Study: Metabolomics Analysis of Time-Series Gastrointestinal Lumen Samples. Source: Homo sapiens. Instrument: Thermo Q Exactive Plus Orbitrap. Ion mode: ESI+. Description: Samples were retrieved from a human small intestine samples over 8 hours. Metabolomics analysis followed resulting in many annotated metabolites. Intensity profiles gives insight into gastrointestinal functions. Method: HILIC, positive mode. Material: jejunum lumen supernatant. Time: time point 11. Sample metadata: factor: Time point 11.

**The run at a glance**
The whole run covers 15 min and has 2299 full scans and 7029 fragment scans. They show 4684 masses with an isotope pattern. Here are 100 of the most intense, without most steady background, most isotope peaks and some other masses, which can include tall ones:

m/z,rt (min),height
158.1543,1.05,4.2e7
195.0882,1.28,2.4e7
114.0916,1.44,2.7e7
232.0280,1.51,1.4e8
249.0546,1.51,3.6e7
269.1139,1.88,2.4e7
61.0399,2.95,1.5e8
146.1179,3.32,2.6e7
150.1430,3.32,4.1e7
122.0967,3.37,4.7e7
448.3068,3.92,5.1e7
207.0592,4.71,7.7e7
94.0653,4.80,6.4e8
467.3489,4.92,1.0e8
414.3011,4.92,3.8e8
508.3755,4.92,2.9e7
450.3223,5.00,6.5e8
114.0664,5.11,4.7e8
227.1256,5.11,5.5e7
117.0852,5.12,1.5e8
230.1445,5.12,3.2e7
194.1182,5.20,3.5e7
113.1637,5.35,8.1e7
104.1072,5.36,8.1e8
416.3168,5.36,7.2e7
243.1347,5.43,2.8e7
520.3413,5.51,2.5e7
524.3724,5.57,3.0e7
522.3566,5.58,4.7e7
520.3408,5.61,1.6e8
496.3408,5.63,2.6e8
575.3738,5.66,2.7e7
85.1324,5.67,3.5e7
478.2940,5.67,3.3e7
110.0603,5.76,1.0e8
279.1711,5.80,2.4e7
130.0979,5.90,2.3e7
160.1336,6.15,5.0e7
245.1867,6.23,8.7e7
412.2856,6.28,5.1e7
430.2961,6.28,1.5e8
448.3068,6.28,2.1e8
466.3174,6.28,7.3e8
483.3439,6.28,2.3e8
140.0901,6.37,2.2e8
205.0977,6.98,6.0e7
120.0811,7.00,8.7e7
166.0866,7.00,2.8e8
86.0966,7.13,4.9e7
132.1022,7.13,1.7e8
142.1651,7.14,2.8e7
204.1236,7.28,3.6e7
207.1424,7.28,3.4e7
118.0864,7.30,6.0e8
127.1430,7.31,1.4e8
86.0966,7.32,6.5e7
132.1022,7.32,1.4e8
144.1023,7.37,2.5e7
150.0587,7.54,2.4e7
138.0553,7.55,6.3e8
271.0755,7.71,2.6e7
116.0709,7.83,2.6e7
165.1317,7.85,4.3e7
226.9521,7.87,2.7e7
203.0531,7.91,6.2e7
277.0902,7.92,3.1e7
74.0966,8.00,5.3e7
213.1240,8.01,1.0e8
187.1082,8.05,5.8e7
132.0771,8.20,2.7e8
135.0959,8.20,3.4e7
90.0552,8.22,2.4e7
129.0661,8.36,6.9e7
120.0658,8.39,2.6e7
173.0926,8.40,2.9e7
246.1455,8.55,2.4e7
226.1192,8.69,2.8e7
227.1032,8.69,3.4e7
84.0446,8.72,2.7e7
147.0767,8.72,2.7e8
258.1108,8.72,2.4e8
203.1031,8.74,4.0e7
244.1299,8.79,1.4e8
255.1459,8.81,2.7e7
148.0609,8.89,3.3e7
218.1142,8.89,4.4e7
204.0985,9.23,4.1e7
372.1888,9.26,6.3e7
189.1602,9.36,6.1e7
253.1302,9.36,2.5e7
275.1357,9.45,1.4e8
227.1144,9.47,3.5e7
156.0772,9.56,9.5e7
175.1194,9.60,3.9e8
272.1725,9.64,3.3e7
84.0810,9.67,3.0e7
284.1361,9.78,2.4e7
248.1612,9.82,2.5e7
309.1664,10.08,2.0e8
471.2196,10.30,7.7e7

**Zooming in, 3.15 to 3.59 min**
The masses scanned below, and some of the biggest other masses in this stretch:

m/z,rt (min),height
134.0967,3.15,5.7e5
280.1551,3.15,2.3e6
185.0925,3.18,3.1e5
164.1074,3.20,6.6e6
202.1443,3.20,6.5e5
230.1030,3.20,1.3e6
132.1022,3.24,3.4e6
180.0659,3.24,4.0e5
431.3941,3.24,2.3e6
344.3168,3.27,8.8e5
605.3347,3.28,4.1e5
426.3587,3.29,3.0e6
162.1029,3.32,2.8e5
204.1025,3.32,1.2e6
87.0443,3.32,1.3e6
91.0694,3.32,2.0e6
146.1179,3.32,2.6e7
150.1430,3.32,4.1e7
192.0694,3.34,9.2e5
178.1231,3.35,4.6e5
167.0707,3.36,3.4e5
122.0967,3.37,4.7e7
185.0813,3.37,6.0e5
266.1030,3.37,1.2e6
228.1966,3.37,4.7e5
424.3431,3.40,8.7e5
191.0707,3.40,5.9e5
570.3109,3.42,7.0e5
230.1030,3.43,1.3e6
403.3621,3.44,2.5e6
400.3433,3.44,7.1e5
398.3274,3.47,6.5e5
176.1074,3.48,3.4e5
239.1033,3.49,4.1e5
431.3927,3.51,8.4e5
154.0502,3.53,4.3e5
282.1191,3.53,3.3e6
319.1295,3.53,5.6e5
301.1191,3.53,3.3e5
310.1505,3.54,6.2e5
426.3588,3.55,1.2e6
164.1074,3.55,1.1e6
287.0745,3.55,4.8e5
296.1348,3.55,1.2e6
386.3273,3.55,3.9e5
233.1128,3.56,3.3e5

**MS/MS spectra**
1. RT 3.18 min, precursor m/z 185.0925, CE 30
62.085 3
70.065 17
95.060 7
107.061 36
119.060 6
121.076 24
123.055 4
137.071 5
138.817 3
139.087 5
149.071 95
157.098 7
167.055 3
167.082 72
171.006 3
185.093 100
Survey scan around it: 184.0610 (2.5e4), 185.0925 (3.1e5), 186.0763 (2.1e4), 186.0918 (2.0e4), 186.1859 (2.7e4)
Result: C8H13N2O3+; most likely C8H12N2O3 as [M+H]+. No structure assigned.
Ranked candidates for C8H12N2O3 [M+H]+: 4-pyrazin-2-ylbutane-1,2,3-triol, OCC(O)C(O)Cc1cnccn1 (0.19); 3-[3-(hydroxymethyl)pyrazin-2-yl]propane-1,2-diol, OCc1nccnc1CC(O)CO (0.18); something else (0.63)
Assigned peaks: m/z 70.065 C4H8N+; m/z 95.060 C5H7N2+ (loss of C3H6O3); m/z 107.061 C6H7N2+ (loss of C2H6O3); m/z 119.060 C7H7N2+; m/z 121.076 C7H9N2+ (loss of CH2O2 + H2O); m/z 123.055 C6H7N2O+ (loss of C2H6O2); m/z 137.071 C7H9N2O+ (loss of CH4O2); m/z 139.087 C7H11N2O+ (loss of CH2O2); m/z 149.071 C8H9N2O+ (loss of 2 H2O); m/z 157.098 C7H13N2O2+ (loss of CO); m/z 167.082 C8H11N2O2+ (loss of H2O); m/z 185.093 precursor

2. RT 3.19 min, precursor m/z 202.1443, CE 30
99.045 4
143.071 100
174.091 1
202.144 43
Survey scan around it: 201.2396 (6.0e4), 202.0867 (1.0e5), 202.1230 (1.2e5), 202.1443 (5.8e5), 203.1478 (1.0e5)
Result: Ion formula C10H20NO3+; adduct and structure open.
Ranked candidates for C10H20NO3 [M]+: trimethyl-[2-(4-oxopentanoyloxy)ethyl]azanium, CC(=O)CCC(=O)OCC[N+](C)(C)C (0.35); something else (0.65)
Assigned peaks: m/z 99.045 C5H7O2+; m/z 143.071 C7H11O3+ (loss of C3H9N); m/z 202.144 precursor

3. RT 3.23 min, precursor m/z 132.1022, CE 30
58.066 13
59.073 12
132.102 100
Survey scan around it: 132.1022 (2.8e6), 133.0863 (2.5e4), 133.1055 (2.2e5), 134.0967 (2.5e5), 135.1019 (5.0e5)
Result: Ion formula C6H14NO2+; adduct and structure open.
Assigned peaks: m/z 58.066 C3H8N+ (loss of C3H6O2); m/z 132.102 precursor

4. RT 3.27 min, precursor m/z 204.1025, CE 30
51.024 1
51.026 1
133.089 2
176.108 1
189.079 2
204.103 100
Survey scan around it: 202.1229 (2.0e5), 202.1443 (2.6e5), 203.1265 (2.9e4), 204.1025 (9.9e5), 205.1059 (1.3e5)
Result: Ion formula C12H14NO2+; adduct and structure open.
Ranked candidates for C12H13NO2 [M+H]+: 7-(Dimethylamino)-4-methylcoumarin, Cc1cc(=O)oc2cc(N(C)C)ccc12 (0.38); something else (0.62)
Assigned peaks: m/z 51.024 C4H3+; m/z 133.089 C9H11N+•; m/z 176.108 C11H14NO+ (loss of CO); m/z 189.079 C11H11NO2+•; m/z 204.103 precursor

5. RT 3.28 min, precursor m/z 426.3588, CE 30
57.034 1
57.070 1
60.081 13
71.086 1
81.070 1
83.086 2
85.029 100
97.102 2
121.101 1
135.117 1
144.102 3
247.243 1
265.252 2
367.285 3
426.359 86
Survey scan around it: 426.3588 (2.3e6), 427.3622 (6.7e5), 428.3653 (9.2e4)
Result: Ion formula C25H48NO4+; adduct and structure open.
Assigned peaks: m/z 60.081 C3H10N+; m/z 85.029 C4H5O2+; m/z 426.359 precursor

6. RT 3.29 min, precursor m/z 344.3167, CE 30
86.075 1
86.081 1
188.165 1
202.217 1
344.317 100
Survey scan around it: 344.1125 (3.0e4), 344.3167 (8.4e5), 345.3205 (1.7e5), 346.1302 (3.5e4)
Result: Ion formula C20H42NO3+; adduct and structure open.
Assigned peaks: m/z 188.165 C10H22NO2+; m/z 202.217 C12H28NO+; m/z 344.317 precursor

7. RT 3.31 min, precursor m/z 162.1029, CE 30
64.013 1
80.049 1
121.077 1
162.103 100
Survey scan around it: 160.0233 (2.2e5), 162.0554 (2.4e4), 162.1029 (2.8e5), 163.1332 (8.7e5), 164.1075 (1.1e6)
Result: Ion formula C9H12N3+; adduct and structure open.
Assigned peaks: m/z 80.049 C5H6N+ (loss of C4H6N2); m/z 121.077 C7H9N2+ (loss of C2H3N); m/z 162.103 precursor

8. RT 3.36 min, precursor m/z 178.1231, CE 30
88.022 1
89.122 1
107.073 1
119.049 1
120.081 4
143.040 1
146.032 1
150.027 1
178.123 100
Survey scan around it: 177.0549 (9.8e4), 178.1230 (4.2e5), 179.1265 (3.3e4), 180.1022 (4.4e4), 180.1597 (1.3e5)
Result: Ion formula C11H16NO+; adduct and structure open.
Ranked candidates for C11H16NO [M]+: trimethyl(phenacyl)azanium, C[N+](C)(C)CC(=O)c1ccccc1 (0.11); something else (0.89)
Assigned peaks: m/z 107.073 C7H9N+•; m/z 119.049 C8H7O+ (loss of C3H9N); m/z 120.081 C8H10N+ (loss of C3H6O); m/z 178.123 precursor

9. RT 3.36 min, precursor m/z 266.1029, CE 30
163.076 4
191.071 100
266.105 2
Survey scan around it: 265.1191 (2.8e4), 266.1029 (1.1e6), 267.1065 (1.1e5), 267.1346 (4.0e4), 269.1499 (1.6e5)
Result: Ion formula C13H16NO5+; adduct and structure open.
Assigned peaks: m/z 163.076 C10H11O2+; m/z 191.071 C11H11O3+ (loss of C2H5NO2); m/z 266.105 precursor

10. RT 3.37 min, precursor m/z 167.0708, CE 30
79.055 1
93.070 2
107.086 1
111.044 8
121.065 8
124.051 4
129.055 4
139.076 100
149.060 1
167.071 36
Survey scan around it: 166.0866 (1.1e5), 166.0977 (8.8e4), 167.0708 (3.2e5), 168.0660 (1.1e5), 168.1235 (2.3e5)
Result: Ion formula C9H11O3+; adduct and structure open.
Assigned peaks: m/z 111.044 C6H7O2+ (loss of C3H4O); m/z 121.065 C8H9O+ (loss of CH2O2); m/z 139.076 C8H11O2+ (loss of CO); m/z 167.071 precursor

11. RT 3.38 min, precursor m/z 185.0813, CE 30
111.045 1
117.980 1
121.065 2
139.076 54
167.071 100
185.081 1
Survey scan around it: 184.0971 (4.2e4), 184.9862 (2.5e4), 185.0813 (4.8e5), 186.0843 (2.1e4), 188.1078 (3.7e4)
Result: C9H13O4+; most likely C9H12O4 as [M+H]+. No structure assigned.
Assigned peaks: m/z 139.076 C8H11O2+ (loss of CH2O2); m/z 167.071 C9H11O3+ (loss of H2O); m/z 185.081 precursor

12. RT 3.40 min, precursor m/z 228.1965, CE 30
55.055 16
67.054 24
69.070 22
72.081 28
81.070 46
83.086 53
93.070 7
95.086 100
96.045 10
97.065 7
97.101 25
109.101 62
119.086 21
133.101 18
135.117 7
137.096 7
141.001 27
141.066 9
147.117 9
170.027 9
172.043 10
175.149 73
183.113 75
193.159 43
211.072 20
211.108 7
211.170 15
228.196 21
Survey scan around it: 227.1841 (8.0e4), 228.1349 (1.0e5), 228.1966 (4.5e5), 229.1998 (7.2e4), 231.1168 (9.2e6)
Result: [M+H]+ of C13H25NO2; a weak lead is 13-aminotridec-8-enoic acid, NCCCCC=CCCCCCCC(=O)O or something close to it.
Assigned peaks: m/z 55.055 C4H7+; m/z 67.054 C5H7+; m/z 69.070 C5H9+; m/z 72.081 C4H10N+; m/z 81.070 C6H9+; m/z 83.086 C6H11+; m/z 93.070 C7H9+; m/z 95.086 C7H11+; m/z 96.045 C5H6NO+; m/z 97.065 C6H9O+; m/z 97.101 C7H13+; m/z 109.101 C8H13+; m/z 119.086 C9H11+; m/z 133.101 C10H13+; m/z 135.117 C10H15+; m/z 147.117 C11H15+; m/z 175.149 C13H19+ (loss of 2 H2O + NH3); m/z 193.159 C13H21O+ (loss of H2O + NH3); m/z 211.170 C13H23O2+ (loss of NH3); m/z 228.196 precursor

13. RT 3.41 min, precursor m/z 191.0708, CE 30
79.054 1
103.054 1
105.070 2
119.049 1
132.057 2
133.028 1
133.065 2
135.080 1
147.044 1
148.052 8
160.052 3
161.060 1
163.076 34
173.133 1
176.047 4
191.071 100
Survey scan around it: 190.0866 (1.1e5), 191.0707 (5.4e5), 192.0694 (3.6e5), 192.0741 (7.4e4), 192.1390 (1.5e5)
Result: Elutes with scan 9, whose fragments include this mass, so it may be a piece broken off in the ion source. Without that clue: Ion formula C11H11O3+; adduct and structure open.
Assigned peaks: m/z 105.070 C8H9+ (loss of C3H2O3); m/z 133.065 C9H9O+ (loss of C2H2O2); m/z 148.052 C9H8O2+•; m/z 161.060 C10H9O2+ (loss of CH2O); m/z 163.076 C10H11O2+ (loss of CO); m/z 176.047 C10H8O3+•; m/z 191.071 precursor

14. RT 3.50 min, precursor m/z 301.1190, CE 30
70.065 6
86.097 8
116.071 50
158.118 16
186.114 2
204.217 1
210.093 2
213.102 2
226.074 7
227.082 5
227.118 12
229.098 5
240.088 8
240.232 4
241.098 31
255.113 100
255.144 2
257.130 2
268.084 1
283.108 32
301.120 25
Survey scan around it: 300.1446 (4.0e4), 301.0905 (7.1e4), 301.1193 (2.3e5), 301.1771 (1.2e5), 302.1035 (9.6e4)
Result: Ion formula C16H17N2O4+; adduct and structure open.
Assigned peaks: m/z 70.065 C4H8N+; m/z 116.071 C5H10NO2+; m/z 227.082 C13H11N2O2+ (loss of C3H6O2); m/z 227.118 C14H15N2O+ (loss of C2H2O3); m/z 229.098 C13H13N2O2+ (loss of C3H4O2); m/z 241.098 C14H13N2O2+ (loss of C2H4O2); m/z 255.113 C15H15N2O2+ (loss of CH2O2); m/z 283.108 C16H15N2O3+ (loss of H2O); m/z 301.120 precursor

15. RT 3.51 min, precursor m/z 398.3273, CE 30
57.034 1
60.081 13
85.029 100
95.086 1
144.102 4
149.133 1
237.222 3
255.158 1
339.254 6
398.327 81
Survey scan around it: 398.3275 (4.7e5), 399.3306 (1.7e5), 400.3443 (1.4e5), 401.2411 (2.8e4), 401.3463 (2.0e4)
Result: Level 3: CAR 16:1 | C23H43NO4 | [M+H]+.
Assigned peaks: m/z 60.081 C3H10N+; m/z 85.029 C4H5O2+; m/z 144.102 C7H14NO2+; m/z 339.254 C20H35O4+ (loss of C3H9N); m/z 398.327 precursor

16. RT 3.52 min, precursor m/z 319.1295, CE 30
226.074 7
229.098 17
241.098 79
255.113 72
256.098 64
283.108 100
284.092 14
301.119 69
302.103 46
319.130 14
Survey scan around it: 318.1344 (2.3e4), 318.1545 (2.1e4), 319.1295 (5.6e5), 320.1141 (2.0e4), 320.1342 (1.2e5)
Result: C16H19N2O5+; most likely C16H18N2O5 as [M+H]+. No structure assigned.
Ranked candidates for C16H18N2O5 [M+H]+: C=CC1=C(C)C(=O)NC1(O)C=C1NC(=O)C(CCC(=O)O)=C1C (0.08); C=CC1=C(C)C(O)(C=C2NC(=O)C(CCC(=O)O)=C2C)NC1=O (0.06); something else (0.86)
Assigned peaks: m/z 229.098 C13H13N2O2+ (loss of C3H6O3); m/z 241.098 C14H13N2O2+ (loss of C2H6O3); m/z 255.113 C15H15N2O2+ (loss of CH2O2 + H2O); m/z 256.098 C15H14NO3+ (loss of CH5NO2); m/z 283.108 C16H15N2O3+ (loss of 2 H2O); m/z 284.092 C16H14NO4+ (loss of H2O + NH3); m/z 301.119 C16H17N2O4+ (loss of H2O); m/z 302.103 C16H16NO5+ (loss of NH3); m/z 319.130 precursor

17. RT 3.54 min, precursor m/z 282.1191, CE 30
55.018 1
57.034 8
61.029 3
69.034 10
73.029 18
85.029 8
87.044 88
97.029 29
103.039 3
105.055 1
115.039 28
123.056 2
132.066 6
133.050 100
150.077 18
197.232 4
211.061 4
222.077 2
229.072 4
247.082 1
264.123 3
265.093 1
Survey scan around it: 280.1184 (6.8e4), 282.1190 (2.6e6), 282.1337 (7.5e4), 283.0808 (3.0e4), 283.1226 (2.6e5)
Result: Ion formula C10H20NO8+; adduct and structure open.
Assigned peaks: m/z 57.034 C3H5O+; m/z 69.034 C4H5O+; m/z 73.029 C3H5O2+; m/z 85.029 C4H5O2+; m/z 87.044 C4H7O2+; m/z 97.029 C5H5O2+; m/z 115.039 C5H7O3+; m/z 133.050 C5H9O4+; m/z 150.077 C5H12NO4+

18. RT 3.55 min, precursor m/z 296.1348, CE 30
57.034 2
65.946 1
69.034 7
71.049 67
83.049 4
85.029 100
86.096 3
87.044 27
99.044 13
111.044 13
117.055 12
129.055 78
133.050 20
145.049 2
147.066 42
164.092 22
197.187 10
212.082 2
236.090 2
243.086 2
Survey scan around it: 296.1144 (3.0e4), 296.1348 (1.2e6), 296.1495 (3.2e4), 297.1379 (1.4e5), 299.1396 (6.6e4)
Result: Ion formula C11H22NO8+; adduct and structure open.
Assigned peaks: m/z 69.034 C4H5O+; m/z 71.049 C4H7O+; m/z 85.029 C4H5O2+; m/z 87.044 C4H7O2+; m/z 99.044 C5H7O2+; m/z 111.044 C6H7O2+; m/z 117.055 C5H9O3+; m/z 129.055 C6H9O3+; m/z 133.050 C5H9O4+; m/z 147.066 C6H11O4+; m/z 164.092 C6H14NO4+

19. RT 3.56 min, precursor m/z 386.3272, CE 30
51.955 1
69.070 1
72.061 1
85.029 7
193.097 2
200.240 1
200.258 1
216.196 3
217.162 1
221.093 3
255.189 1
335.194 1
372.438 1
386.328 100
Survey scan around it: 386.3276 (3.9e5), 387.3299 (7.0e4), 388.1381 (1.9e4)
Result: Tentative composition C22H44NO4+. A better scan would help confirm this.
Assigned peaks: m/z 69.070 C5H9+; m/z 85.029 C4H5O2+; m/z 216.196 C12H26NO2+; m/z 386.328 precursor

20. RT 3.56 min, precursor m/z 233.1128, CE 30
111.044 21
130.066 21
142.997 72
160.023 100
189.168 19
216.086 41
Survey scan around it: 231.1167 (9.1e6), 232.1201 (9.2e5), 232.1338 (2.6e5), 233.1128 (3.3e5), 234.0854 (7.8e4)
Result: Mass differences fit NH3 to 216.086. Small ions: 130.066 C9H8N+, 111.044 C6H7O2+.

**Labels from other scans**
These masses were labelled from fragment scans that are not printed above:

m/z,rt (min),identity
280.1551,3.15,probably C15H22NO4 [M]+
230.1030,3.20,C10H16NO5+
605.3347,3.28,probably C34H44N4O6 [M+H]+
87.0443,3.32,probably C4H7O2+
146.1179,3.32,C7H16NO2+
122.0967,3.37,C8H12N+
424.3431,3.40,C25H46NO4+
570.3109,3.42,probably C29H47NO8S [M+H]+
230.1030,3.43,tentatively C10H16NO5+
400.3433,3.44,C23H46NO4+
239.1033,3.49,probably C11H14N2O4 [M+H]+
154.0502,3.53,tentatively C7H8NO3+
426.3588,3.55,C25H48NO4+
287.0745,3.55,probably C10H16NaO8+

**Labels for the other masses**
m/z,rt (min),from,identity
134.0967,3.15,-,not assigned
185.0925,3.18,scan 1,probably C8H12N2O3 [M+H]+
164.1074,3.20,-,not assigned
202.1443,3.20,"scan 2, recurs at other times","C10H20NO3+ (perhaps background, or a peak's tail)"
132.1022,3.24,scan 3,C6H14NO2+
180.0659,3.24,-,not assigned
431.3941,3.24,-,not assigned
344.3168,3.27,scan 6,C20H42NO3+
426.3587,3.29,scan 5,C25H48NO4+
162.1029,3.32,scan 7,C9H12N3+
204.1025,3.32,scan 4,C12H14NO2+
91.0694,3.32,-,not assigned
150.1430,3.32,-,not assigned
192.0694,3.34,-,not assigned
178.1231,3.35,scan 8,C11H16NO+
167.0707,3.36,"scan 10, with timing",probably [M+H-H2O]+ of the molecule that gives 185.0813 (C9H12O4)
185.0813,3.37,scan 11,probably C9H12O4 [M+H]+
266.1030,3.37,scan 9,C13H16NO5+
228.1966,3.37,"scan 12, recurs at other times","tentatively 13-aminotridec-8-enoic acid or an isomer, C13H25NO2 [M+H]+ (perhaps background, or a peak's tail)"
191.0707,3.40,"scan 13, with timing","C11H11O3+, probably an in-source fragment of the molecule that gives 266.1030 (C13H16NO5+)"
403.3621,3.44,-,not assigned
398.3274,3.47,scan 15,"CAR 16:1, C23H43NO4 [M+H]+"
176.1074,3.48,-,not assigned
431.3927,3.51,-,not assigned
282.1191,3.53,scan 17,C10H20NO8+
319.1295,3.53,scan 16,probably C16H18N2O5 [M+H]+
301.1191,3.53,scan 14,C16H17N2O4+
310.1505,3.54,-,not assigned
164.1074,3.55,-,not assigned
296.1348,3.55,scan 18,C11H22NO8+
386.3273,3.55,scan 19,tentatively C22H44NO4+
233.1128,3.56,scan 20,not assigned

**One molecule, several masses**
- At 3.37 min, 2 masses probably come from one molecule, C9H12O4: 185.0813 [M+H]+ and 167.0707 [M+H-H2O]+.